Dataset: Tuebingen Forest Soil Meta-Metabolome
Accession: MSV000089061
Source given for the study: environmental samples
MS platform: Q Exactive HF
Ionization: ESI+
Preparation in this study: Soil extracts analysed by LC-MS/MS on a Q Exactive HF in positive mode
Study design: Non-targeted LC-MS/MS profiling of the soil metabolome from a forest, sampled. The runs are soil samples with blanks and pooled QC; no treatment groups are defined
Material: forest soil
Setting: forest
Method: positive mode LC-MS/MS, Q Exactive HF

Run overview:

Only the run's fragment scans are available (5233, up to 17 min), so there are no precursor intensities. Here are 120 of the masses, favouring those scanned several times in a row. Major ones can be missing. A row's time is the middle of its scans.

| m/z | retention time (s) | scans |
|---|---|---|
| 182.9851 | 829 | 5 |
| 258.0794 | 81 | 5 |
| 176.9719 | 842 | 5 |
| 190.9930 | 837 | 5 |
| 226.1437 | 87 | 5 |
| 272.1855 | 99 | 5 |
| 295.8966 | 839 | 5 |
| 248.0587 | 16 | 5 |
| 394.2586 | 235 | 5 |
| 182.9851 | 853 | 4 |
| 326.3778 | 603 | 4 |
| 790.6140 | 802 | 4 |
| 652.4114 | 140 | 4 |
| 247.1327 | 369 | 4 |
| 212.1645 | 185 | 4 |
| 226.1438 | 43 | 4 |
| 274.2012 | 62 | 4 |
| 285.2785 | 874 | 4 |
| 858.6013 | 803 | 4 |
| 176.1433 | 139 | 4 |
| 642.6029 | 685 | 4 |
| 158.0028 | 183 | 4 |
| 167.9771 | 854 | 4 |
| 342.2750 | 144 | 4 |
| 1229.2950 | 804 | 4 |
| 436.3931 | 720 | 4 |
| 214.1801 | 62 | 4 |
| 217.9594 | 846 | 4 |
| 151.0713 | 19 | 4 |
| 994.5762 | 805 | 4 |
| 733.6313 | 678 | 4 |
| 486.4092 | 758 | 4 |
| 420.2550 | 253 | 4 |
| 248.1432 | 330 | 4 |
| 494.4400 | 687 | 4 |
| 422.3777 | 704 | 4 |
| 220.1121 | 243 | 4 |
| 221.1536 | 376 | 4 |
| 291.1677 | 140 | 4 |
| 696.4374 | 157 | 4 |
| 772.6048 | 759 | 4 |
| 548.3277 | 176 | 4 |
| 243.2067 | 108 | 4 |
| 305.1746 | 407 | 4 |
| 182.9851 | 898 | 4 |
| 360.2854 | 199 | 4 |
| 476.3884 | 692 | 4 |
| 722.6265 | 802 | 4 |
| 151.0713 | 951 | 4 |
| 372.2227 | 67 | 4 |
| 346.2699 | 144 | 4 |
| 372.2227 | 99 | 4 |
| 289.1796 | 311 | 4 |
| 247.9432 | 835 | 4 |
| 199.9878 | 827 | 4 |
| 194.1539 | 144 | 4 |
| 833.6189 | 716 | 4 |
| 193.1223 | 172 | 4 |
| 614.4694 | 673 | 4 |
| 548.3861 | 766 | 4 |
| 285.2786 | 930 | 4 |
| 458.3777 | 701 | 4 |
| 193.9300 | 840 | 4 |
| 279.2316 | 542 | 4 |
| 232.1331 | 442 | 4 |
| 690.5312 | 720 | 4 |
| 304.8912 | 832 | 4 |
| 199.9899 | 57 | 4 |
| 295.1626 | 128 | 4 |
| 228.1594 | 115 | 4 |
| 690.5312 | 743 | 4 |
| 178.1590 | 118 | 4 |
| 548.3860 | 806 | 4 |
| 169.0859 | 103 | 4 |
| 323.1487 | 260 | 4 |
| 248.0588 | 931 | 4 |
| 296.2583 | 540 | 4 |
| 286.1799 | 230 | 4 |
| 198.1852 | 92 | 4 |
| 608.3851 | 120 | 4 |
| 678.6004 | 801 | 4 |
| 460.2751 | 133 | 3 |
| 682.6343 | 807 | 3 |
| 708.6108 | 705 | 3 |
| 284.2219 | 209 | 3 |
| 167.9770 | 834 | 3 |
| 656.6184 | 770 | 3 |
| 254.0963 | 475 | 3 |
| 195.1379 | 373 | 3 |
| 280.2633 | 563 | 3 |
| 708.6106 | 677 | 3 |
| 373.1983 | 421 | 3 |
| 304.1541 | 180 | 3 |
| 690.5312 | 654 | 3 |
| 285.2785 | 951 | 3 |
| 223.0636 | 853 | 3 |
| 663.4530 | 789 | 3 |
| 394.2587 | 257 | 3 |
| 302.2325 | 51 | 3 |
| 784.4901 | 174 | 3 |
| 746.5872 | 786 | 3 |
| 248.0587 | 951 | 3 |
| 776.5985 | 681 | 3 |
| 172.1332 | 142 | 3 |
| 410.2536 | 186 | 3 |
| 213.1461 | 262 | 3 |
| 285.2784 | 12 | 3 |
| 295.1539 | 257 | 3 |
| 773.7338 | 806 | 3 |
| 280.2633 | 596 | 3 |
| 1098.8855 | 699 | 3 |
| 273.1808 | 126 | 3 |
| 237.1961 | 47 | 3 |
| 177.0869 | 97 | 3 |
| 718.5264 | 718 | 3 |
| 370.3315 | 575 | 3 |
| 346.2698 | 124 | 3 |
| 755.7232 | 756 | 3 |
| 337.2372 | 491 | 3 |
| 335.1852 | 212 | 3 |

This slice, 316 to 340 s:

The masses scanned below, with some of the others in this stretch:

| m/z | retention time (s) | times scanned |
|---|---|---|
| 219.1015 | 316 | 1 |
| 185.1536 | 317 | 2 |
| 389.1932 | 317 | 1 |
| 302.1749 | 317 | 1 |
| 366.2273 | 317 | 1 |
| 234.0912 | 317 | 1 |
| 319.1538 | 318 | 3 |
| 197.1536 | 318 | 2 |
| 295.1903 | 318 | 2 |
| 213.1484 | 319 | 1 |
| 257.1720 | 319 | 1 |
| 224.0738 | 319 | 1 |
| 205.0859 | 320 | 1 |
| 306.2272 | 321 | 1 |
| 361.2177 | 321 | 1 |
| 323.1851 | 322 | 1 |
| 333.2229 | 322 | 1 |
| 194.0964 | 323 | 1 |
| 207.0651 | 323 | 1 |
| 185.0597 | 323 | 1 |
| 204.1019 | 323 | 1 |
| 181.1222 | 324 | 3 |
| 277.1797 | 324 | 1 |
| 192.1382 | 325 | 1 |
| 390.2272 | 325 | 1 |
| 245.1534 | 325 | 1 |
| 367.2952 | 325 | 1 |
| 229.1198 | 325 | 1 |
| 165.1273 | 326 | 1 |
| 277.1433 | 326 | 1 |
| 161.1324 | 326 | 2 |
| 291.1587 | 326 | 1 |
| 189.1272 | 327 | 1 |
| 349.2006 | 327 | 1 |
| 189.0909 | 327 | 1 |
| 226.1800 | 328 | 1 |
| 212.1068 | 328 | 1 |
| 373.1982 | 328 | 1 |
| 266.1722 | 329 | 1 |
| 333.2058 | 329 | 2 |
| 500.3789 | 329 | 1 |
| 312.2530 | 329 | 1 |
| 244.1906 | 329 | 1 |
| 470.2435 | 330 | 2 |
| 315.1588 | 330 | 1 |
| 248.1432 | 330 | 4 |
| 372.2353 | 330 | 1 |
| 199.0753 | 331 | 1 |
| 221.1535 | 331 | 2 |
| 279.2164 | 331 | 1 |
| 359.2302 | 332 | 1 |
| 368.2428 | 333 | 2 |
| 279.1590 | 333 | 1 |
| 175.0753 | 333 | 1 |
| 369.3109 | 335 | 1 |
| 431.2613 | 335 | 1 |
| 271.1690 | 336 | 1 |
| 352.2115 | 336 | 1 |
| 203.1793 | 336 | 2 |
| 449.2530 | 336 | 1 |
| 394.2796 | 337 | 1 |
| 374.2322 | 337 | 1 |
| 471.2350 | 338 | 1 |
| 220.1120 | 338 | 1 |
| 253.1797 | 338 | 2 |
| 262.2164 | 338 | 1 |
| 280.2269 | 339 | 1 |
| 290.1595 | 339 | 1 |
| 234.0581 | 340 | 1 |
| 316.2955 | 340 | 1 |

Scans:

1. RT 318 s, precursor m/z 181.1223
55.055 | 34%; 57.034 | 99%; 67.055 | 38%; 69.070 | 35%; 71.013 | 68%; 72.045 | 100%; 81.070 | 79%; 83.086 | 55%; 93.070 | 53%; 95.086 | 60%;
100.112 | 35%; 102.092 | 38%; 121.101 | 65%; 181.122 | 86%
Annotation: C11H17O2+; most likely C11H16O2 as [M+H]+. No structure assigned.
Annotated peaks: 181.122 C11H17O2+ precursor; 95.086 C7H11+ (C4H6O2 lost); 93.070 C7H9+ (C4H8O2 lost); 83.086 C6H11+ (C5H6O2 lost); 81.070 C6H9+ (C5H8O2 lost); 71.013 C3H3O2+ (C8H14 lost); 69.070 C5H9+ (C6H8O2 lost); 67.055 C5H7+ (C6H10O2 lost); 57.034 C3H5O+ (C8H12O lost); 55.055 C4H7+ (C7H10O2 lost)
Chance of each structure for C11H16O2 [M+H]+: 0.12 Dihydroactinidiolide, CC1(C)CCCC2(C)OC(=O)C=C12; 0.05 oct-2-enyl prop-2-ynoate, C#CC(=O)OCC=CCCCCC; 0.83 something else

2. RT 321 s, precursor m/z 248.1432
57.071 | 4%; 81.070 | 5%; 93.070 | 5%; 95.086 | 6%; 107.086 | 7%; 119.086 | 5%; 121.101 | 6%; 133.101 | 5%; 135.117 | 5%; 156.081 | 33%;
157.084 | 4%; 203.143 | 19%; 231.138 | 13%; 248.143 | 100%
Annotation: Ion formula probably C18H18N+.
Annotated peaks: 248.143 C18H18N+ precursor; 156.081 C11H10N+ (C7H8 lost); 119.086 C9H11+ (C9H7N lost); 107.086 C8H11+ (C10H7N lost); 95.086 C7H11+ (C11H7N lost); 93.070 C7H9+ (C11H9N lost); 81.070 C6H9+ (C12H9N lost); 57.071 C4H9+ (C14H9N lost)

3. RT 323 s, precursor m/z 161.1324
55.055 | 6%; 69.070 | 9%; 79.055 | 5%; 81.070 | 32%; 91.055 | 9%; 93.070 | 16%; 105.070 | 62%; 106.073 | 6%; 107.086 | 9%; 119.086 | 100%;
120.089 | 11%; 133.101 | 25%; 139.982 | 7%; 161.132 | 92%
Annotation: Ion formula C12H17+; adduct and structure open.
Annotated peaks: 161.132 C12H17+ precursor; 119.086 C9H11+ (C3H6 lost); 107.086 C8H11+ (C4H6 lost); 105.070 C8H9+ (C4H8 lost); 93.070 C7H9+ (C5H8 lost); 91.055 C7H7+ (C5H10 lost); 81.070 C6H9+ (C6H8 lost); 79.055 C6H7+ (C6H10 lost); 69.070 C5H9+ (C7H8 lost); 55.055 C4H7+ (C8H10 lost)

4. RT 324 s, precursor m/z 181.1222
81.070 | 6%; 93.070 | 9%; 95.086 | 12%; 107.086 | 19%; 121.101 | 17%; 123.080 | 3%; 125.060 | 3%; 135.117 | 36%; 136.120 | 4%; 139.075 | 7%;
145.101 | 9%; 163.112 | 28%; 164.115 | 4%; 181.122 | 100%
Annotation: [M+H]+ of Dihydroactinidiolide (C11H16O2); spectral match. C1CCC2(C)OC(=O)C=C2C1(C)C No standard was run, so an isomer is possible.
Annotated peaks: 181.122 C11H17O2+ precursor; 163.112 C11H15O+ (H2O lost); 139.075 C8H11O2+ (C3H6 lost); 135.117 C10H15+ (CH2O2 lost); 125.060 C7H9O2+ (C4H8 lost); 123.080 C8H11O+ (C3H6O lost); 107.086 C8H11+ (C3H6O2 lost); 95.086 C7H11+ (C4H6O2 lost); 93.070 C7H9+ (C4H8O2 lost); 81.070 C6H9+ (C5H8O2 lost)

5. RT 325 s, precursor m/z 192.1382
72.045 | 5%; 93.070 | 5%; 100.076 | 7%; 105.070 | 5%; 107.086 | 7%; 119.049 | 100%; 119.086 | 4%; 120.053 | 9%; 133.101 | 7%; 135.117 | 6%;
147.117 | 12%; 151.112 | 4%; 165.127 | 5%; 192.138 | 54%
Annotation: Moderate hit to DEET, C(C)N(CC)C(=O)c1cccc(C)c1; C12H17NO as [M+H]+. The formula is firmer than the structure.
Annotated peaks: 192.138 C12H18NO+ precursor; 119.049 C8H7O+ (C4H11N lost); 100.076 C5H10NO+ (C7H8 lost); 72.045 C3H6NO+ (C9H12 lost)

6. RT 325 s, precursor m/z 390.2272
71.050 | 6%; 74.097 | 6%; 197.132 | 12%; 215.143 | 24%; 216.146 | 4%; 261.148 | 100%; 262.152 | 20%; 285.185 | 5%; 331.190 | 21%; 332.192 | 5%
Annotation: Ion formula probably C22H32NO5+.
Annotated peaks: 331.190 C20H27O4+ (C2H5NO lost); 285.185 C19H25O2+ (C3H7NO3 lost); 261.148 C16H21O3+ (C6H11NO2 lost); 215.143 C15H19O+ (C7H13NO4 lost); 197.132 C15H17+ (C7H15NO5 lost); 71.050 C4H7O+

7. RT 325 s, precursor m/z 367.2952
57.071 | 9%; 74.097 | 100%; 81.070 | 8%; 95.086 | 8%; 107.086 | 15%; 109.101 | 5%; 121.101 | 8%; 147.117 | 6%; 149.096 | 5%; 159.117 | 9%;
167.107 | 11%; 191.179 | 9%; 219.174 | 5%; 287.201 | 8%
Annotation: Ion formula probably C21H39N2O3+. Another ion of the same compound would help confirm this.
Annotated peaks: 219.174 C15H23O+ (C6H16N2O2 lost); 191.179 C14H23+ (C7H16N2O3 lost); 167.107 C10H15O2+; 149.096 C10H13O+; 109.101 C8H13+; 107.086 C8H11+; 95.086 C7H11+; 81.070 C6H9+; 74.097 C4H12N+; 57.071 C4H9+

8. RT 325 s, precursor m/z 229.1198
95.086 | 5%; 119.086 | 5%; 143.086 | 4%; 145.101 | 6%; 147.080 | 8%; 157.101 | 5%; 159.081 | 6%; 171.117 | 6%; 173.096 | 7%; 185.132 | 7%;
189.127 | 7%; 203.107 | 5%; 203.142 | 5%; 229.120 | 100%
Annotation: Ion formula probably C13H18NaO2+.
Annotated peaks: 229.120 C13H18NaO2+ precursor; 189.127 C13H17O+ (HNaO lost); 173.096 C12H13O+; 171.117 C13H15+; 159.081 C11H11O+; 157.101 C12H13+; 147.080 C10H11O+ (C3H7NaO lost); 143.086 C11H11+; 119.086 C9H11+ (C4H7NaO2 lost); 95.086 C7H11+ (C6H7NaO2 lost)

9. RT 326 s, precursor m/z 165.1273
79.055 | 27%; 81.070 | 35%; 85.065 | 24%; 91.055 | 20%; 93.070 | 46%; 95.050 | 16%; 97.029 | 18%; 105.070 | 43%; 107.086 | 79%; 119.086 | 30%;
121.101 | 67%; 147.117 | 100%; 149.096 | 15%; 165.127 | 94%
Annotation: Ion formula C11H17O+; adduct and structure open. Likely class: Organooxygen compounds.
Annotated peaks: 165.127 C11H17O+ precursor; 149.096 C10H13O+ (CH4 lost); 119.086 C9H11+ (C2H6O lost); 107.086 C8H11+ (C3H6O lost); 105.070 C8H9+ (C3H8O lost); 95.050 C6H7O+ (C5H10 lost); 93.070 C7H9+ (C4H8O lost); 91.055 C7H7+ (C4H10O lost); 85.065 C5H9O+ (C6H8 lost); 81.070 C6H9+ (C5H8O lost); 79.055 C6H7+ (C5H10O lost)

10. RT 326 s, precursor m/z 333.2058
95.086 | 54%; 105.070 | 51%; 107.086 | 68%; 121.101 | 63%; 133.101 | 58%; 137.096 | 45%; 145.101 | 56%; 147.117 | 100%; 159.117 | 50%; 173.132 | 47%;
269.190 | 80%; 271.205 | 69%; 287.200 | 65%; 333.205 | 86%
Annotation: C20H29O4+; most likely C20H28O4 as [M+H]+. No structure assigned.
Annotated peaks: 333.205 C20H29O4+ precursor; 287.200 C19H27O2+ (CH2O2 lost); 269.190 C19H25O+ (CH2O2 + H2O lost); 173.132 C13H17+ (C7H12O4 lost); 137.096 C9H13O+ (C11H16O3 lost); 107.086 C8H11+; 105.070 C8H9+; 95.086 C7H11+

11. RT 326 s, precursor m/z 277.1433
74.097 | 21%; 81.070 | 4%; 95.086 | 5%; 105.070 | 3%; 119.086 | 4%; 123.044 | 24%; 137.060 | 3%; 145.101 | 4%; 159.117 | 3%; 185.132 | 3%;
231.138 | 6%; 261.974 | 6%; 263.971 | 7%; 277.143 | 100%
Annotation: Ion formula C16H21O4+; adduct and structure open.
Annotated peaks: 277.143 C16H21O4+ precursor; 231.138 C15H19O2+ (CH2O2 lost); 185.132 C14H17+ (C2H4O4 lost); 137.060 C8H9O2+ (C8H12O2 lost); 123.044 C7H7O2+ (C9H14O2 lost); 119.086 C9H11+ (C7H10O4 lost); 105.070 C8H9+ (C8H12O4 lost); 95.086 C7H11+ (C9H10O4 lost); 81.070 C6H9+ (C10H12O4 lost)

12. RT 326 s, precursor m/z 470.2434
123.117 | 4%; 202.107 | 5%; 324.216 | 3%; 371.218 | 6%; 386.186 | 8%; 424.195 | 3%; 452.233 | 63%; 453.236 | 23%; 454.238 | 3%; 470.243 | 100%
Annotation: Ion formula probably C29H32N3O3+.
Annotated peaks: 470.243 C29H32N3O3+ precursor; 452.233 C29H30N3O2+ (H2O lost); 386.186 C24H24N3O2+ (C5H8O lost); 123.117 C9H15+

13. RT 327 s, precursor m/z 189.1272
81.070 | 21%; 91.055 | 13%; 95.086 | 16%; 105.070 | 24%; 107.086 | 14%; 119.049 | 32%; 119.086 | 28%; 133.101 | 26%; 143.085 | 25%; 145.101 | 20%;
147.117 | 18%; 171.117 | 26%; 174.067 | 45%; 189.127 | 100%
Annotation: Ion formula C13H17O+; adduct and structure open.
Annotated peaks: 189.127 C13H17O+ precursor; 171.117 C13H15+ (H2O lost); 143.085 C11H11+ (C2H6O lost); 119.086 C9H11+ (C4H6O lost); 119.049 C8H7O+ (C5H10 lost); 107.086 C8H11+ (C5H6O lost); 105.070 C8H9+ (C5H8O lost); 95.086 C7H11+ (C6H6O lost); 91.055 C7H7+ (C6H10O lost); 81.070 C6H9+ (C7H8O lost)

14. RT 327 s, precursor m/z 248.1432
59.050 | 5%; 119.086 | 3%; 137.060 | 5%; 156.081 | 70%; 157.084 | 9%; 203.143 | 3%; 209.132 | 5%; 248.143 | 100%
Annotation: Ion formula probably C18H18N+.
Annotated peaks: 248.143 C18H18N+ precursor; 209.132 C16H17+ (C2HN lost); 156.081 C11H10N+ (C7H8 lost); 119.086 C9H11+ (C9H7N lost)

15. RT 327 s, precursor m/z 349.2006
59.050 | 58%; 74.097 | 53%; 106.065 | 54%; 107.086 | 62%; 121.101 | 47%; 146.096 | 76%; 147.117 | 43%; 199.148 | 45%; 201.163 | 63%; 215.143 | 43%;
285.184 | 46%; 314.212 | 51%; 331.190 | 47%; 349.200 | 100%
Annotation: C20H29O5+; most likely C20H28O5 as [M+H]+. No structure assigned.
Annotated peaks: 349.200 C20H29O5+ precursor; 215.143 C15H19O+ (C5H10O4 lost); 201.163 C15H21+ (C5H8O5 lost); 199.148 C15H19+ (C5H10O5 lost); 107.086 C8H11+; 59.050 C3H7O+

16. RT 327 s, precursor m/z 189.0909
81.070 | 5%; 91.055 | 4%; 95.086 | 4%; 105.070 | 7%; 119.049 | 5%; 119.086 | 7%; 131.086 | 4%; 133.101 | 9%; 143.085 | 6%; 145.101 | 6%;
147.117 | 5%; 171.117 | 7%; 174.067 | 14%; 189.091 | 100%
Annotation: Ion formula C12H13O2+; adduct and structure open.
Annotated peaks: 189.091 C12H13O2+ precursor; 174.067 C11H10O2+•; 143.085 C11H11+ (CH2O2 lost); 119.086 C9H11+ (C3H2O2 lost); 119.049 C8H7O+ (C4H6O lost); 105.070 C8H9+ (C4H4O2 lost); 91.055 C7H7+ (C5H6O2 lost); 81.070 C6H9+ (C6H4O2 lost)

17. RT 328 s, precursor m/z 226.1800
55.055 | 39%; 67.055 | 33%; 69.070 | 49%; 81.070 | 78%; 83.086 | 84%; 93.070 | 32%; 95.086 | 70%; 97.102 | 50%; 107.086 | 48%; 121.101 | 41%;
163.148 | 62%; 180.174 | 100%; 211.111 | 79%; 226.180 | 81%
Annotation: Ion formula C13H24NO2+; adduct and structure open.
Annotated peaks: 226.180 C13H24NO2+ precursor; 180.174 C12H22N+ (CH2O2 lost); 163.148 C12H19+ (CH5NO2 lost); 107.086 C8H11+ (C5H13NO2 lost); 97.102 C7H13+ (C6H11NO2 lost); 95.086 C7H11+ (C6H13NO2 lost); 93.070 C7H9+ (C6H15NO2 lost); 83.086 C6H11+ (C7H13NO2 lost); 81.070 C6H9+ (C7H15NO2 lost); 69.070 C5H9+ (C8H15NO2 lost); 67.055 C5H7+ (C8H17NO2 lost); 55.055 C4H7+ (C9H17NO2 lost)
Chance of each structure: 0.09 13-amino-13-oxotridecanoic acid, NC(=O)CCCCCCCCCCCC(=O)O as [M+H-H2O]+ (in silico); 0.03 azacyclotetradecane-2,14-dione, O=C1CCCCCCCCCCCC(=O)N1 as [M+H]+; 0.03 12-(methylamino)-12-oxododecanoic acid, CNC(=O)CCCCCCCCCCC(=O)O as [M+H-H2O]+; 0.85 something else

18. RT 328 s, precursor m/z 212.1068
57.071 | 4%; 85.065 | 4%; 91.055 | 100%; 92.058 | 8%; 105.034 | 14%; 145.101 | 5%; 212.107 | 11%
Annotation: Ion formula C14H14NO+; adduct and structure open.
Annotated peaks: 212.107 C14H14NO+ precursor; 105.034 C7H5O+ (C7H9N lost); 91.055 C7H7+ (C7H7NO lost); 85.065 C5H9O+ (C9H5N lost); 57.071 C4H9+ (C10H5NO lost)

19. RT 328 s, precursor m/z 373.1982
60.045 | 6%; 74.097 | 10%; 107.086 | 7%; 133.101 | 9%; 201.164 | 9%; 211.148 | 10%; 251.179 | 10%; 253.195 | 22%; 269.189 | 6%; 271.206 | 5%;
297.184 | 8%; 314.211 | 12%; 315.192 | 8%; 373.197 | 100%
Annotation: C20H30NaO5+; most likely C20H30O5 as [M+Na]+. No structure assigned.
Annotated peaks: 373.197 C20H30NaO5+ precursor; 271.206 C19H27O+ (CH3NaO4 lost); 253.195 C19H25+; 211.148 C16H19+; 201.164 C15H21+ (C5H9NaO5 lost); 107.086 C8H11+

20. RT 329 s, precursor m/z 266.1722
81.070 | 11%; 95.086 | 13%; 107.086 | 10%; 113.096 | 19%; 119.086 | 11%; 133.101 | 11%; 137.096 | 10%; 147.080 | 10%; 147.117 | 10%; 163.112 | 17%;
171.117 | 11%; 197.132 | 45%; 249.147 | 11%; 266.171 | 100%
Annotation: Ion formula C13H25NNaO3+; adduct and structure open. Another ion of the same compound would help confirm this.
Annotated peaks: 266.171 C13H25NNaO3+ precursor; 249.147 C13H22NaO3+ (NH3 lost); 171.117 C13H15+; 163.112 C11H15O+; 147.080 C10H11O+; 137.096 C9H13O+; 119.086 C9H11+; 113.096 C7H13O+ (C6H12NNaO2 lost); 107.086 C8H11+; 95.086 C7H11+ (C6H14NNaO3 lost); 81.070 C6H9+ (C7H16NNaO3 lost)

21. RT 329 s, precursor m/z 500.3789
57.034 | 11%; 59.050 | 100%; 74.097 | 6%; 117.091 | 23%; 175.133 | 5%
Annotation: [M+NH4]+ of C24H50O9, probably PPG (8), CC(O)COC(C)COC(C)COC(C)COC(C)COC(C)COC(C)COC(C)CO.
Annotated peaks: 175.133 C9H19O3+; 117.091 C6H13O2+; 59.050 C3H7O+; 57.034 C3H5O+
Chance of each structure for C24H50O9 [M+NH4]+: 0.72 PPG (8), CC(O)COC(C)COC(C)COC(C)COC(C)COC(C)COC(C)COC(C)CO; 0.06 CC(O)COC(C)COC(C)COC(C)COCC(C)OCC(C)OCC(C)OCC(C)O; 0.22 something else

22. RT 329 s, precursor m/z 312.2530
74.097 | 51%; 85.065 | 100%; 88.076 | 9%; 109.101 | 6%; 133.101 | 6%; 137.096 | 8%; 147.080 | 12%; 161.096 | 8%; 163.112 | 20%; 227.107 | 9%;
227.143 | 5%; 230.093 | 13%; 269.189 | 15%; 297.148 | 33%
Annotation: Ion formula probably C18H34NO3+.
Annotated peaks: 163.112 C11H15O+; 161.096 C11H13O+; 147.080 C10H11O+; 137.096 C9H13O+ (C9H21NO2 lost); 109.101 C8H13+; 88.076 C4H10NO+; 85.065 C5H9O+; 74.097 C4H12N+

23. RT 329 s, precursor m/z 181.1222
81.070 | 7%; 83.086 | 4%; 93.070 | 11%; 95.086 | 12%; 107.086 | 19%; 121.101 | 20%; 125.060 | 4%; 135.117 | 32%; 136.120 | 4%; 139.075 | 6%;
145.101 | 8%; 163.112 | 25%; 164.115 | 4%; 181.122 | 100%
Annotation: C11H16O2, seen as [M+H]+. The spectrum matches Dihydroactinidiolide, CC1(C)CCCC2(C)OC(=O)C=C12 (MSI level 2).
Annotated peaks: 181.122 C11H17O2+ precursor; 163.112 C11H15O+ (H2O lost); 139.075 C8H11O2+ (C3H6 lost); 135.117 C10H15+ (CH2O2 lost); 125.060 C7H9O2+ (C4H8 lost); 107.086 C8H11+ (C3H6O2 lost); 95.086 C7H11+ (C4H6O2 lost); 93.070 C7H9+ (C4H8O2 lost); 83.086 C6H11+ (C5H6O2 lost); 81.070 C6H9+ (C5H8O2 lost)

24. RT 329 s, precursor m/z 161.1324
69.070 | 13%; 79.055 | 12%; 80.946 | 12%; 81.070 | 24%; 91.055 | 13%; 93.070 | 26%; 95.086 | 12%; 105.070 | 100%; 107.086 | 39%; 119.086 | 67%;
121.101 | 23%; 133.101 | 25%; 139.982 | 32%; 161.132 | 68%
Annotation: Ion formula C12H17+; adduct and structure open.
Annotated peaks: 161.132 C12H17+ precursor; 119.086 C9H11+ (C3H6 lost); 107.086 C8H11+ (C4H6 lost); 105.070 C8H9+ (C4H8 lost); 95.086 C7H11+ (C5H6 lost); 93.070 C7H9+ (C5H8 lost); 91.055 C7H7+ (C5H10 lost); 81.070 C6H9+ (C6H8 lost); 79.055 C6H7+ (C6H10 lost); 69.070 C5H9+ (C7H8 lost)

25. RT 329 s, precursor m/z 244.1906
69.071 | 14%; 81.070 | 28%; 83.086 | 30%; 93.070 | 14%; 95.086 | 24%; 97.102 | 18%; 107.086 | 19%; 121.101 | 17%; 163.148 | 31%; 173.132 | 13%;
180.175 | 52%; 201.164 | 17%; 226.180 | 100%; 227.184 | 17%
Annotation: C13H26NO3+; most likely C13H25NO3 as [M+H]+. No structure assigned.
Annotated peaks: 226.180 C13H24NO2+ (H2O lost); 180.175 C12H22N+ (CH2O2 + H2O lost); 173.132 C13H17+; 163.148 C12H19+; 107.086 C8H11+; 97.102 C7H13+ (C6H13NO3 lost); 95.086 C7H11+ (C6H15NO3 lost); 93.070 C7H9+; 83.086 C6H11+ (C7H15NO3 lost); 81.070 C6H9+ (C7H17NO3 lost); 69.071 C5H9+ (C8H17NO3 lost)
Chance of each structure for C13H25NO3 [M+H]+: 0.21 13-amino-13-oxotridecanoic acid, NC(=O)CCCCCCCCCCCC(=O)O (in silico); 0.79 something else

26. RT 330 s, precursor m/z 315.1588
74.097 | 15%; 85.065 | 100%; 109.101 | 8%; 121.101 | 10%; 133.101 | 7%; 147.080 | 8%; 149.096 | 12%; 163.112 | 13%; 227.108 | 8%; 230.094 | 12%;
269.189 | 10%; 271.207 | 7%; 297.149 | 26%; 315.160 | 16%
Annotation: Ion formula C19H23O4+; adduct and structure open.
Annotated peaks: 315.160 C19H23O4+ precursor; 297.149 C19H21O3+ (H2O lost); 230.094 C14H14O3+•; 227.108 C15H15O2+ (C4H8O2 lost); 163.112 C11H15O+ (C8H8O3 lost); 149.096 C10H13O+ (C9H10O3 lost); 147.080 C10H11O+ (C9H12O3 lost); 109.101 C8H13+; 85.065 C5H9O+

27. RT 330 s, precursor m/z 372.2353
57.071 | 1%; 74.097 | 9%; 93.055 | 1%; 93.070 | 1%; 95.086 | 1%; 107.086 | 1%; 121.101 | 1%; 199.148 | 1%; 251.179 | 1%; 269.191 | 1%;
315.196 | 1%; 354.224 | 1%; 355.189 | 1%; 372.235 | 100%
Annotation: Low-mass fragments fit 107.086 C8H11+, 95.086 C7H11+, 93.070 C7H9+, 93.055 C3H9O3+, 74.097 C4H12N+. Formula candidates: C23H34NOS+ 0.39.

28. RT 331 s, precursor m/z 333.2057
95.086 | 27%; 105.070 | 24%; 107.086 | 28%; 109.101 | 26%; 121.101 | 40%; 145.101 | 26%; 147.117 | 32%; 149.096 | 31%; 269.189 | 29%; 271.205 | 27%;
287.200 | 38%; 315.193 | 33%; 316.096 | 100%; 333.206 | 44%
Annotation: Ion formula C20H29O4+; adduct and structure open.
Annotated peaks: 333.206 C20H29O4+ precursor; 271.205 C19H27O+ (CH2O3 lost); 149.096 C10H13O+ (C10H16O3 lost); 109.101 C8H13+; 107.086 C8H11+; 105.070 C8H9+; 95.086 C7H11+

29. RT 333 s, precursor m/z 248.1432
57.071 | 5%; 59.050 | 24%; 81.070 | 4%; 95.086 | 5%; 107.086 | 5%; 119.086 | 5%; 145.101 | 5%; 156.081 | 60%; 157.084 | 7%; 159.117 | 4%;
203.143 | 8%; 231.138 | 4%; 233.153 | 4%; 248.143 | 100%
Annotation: Ion formula probably C18H18N+.
Annotated peaks: 248.143 C18H18N+ precursor; 156.081 C11H10N+ (C7H8 lost); 119.086 C9H11+ (C9H7N lost); 107.086 C8H11+ (C10H7N lost); 95.086 C7H11+ (C11H7N lost); 81.070 C6H9+ (C12H9N lost); 57.071 C4H9+ (C14H9N lost)

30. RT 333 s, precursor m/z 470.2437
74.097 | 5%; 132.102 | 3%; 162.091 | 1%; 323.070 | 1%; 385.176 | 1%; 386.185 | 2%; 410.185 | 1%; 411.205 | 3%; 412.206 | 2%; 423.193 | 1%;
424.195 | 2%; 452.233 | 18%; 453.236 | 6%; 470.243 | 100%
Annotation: Ion formula probably C29H32N3O3+.
Annotated peaks: 470.243 C29H32N3O3+ precursor; 452.233 C29H30N3O2+ (H2O lost); 162.091 C10H12NO+; 132.102 C6H14NO2+; 74.097 C4H12N+

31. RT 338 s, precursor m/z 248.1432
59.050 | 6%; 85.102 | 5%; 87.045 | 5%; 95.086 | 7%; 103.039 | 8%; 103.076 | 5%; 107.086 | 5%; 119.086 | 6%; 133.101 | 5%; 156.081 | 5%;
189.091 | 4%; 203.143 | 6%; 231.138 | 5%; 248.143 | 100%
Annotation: Low-mass fragments fit 156.081 C11H10N+, 103.076 C5H11O2+, 95.086 C7H11+, 87.045 C4H7O2+, 85.102 C6H13+.

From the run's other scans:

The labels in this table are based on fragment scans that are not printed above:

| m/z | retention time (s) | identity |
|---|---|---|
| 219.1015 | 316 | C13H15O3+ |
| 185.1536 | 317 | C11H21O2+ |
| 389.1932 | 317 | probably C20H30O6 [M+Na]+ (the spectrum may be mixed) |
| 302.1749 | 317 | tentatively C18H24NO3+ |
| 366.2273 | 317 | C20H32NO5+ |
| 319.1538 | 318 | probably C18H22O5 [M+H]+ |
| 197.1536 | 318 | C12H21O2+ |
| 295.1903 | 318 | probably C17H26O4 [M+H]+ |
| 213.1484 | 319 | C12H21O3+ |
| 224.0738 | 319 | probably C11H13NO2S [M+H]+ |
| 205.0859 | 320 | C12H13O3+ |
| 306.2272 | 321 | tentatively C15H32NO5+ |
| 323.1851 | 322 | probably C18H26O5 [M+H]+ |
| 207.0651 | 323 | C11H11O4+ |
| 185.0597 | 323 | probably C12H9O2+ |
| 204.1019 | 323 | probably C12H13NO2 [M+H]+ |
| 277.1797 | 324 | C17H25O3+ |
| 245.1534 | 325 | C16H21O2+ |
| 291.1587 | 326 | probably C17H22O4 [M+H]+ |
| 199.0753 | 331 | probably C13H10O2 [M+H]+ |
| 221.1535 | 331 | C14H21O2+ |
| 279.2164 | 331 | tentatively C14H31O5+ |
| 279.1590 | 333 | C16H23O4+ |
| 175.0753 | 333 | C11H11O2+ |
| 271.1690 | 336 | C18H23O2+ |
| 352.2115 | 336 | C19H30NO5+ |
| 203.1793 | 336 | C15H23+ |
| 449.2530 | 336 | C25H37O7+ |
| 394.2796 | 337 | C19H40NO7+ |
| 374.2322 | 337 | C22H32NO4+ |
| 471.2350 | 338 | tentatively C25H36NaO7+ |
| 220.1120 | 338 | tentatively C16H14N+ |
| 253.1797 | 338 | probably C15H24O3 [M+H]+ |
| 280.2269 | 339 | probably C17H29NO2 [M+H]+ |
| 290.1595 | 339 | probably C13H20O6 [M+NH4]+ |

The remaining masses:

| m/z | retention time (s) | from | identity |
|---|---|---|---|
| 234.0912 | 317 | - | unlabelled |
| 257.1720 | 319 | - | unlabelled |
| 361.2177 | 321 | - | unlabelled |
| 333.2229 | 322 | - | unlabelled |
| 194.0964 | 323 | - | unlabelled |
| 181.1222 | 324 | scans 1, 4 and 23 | putatively Dihydroactinidiolide, C11H16O2 [M+H]+ |
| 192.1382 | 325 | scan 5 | tentatively DEET or an isomer, C12H17NO [M+H]+ |
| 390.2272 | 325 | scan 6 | tentatively C22H32NO5+ |
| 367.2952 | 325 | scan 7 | tentatively C21H39N2O3+ |
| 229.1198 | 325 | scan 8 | tentatively C13H18NaO2+ |
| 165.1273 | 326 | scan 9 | C11H17O+ |
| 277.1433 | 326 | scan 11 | C16H21O4+ |
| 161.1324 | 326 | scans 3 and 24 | C12H17+ |
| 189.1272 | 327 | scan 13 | C13H17O+ |
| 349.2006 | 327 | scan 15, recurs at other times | probably C20H28O5 [M+H]+ (perhaps background, or a peak's tail) |
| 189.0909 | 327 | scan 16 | C12H13O2+ |
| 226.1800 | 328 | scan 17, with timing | probably [M+H-H2O]+ of the molecule that gives 244.1906 (C13H25NO3) |
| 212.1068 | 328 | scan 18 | C14H14NO+ |
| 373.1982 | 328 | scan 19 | probably C20H30O5 [M+Na]+ |
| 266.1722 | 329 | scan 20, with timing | probably [M+Na]+ of the molecule that gives 244.1906 (C13H25NO3) |
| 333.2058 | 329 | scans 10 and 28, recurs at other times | probably C20H28O4 [M+H]+ (perhaps background, or a peak's tail) |
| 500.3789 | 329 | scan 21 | likely PPG (8), C24H50O9 [M+NH4]+, usually a lab contaminant |
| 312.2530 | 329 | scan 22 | tentatively C18H34NO3+ |
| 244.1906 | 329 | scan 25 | probably C13H25NO3 [M+H]+ |
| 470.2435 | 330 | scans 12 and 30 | tentatively C29H32N3O3+ |
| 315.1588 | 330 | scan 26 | C19H23O4+ |
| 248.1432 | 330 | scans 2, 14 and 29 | tentatively C18H18N+ |
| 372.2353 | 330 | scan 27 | unlabelled |
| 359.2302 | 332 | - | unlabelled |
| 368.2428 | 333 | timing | probably [M+NH4]+ of the molecule that gives 373.1982 (C20H30O5) |
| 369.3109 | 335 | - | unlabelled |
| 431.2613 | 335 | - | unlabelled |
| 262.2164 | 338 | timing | probably [M+H-H2O]+ of the molecule that gives 280.2269 (C17H29NO2) |
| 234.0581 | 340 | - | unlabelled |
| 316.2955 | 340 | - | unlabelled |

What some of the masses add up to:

- At 328 s, 2 masses probably come from one molecule, C20H30O5: 373.1982 [M+Na]+ and 368.2428 [M+NH4]+.
- At 329 s, 3 masses probably come from one molecule, C13H25NO3: 244.1906 [M+H]+, 266.1722 [M+Na]+ and 226.1800 [M+H-H2O]+.
- At 339 s, 2 masses probably come from one molecule, C17H29NO2: 280.2269 [M+H]+ and 262.2164 [M+H-H2O]+.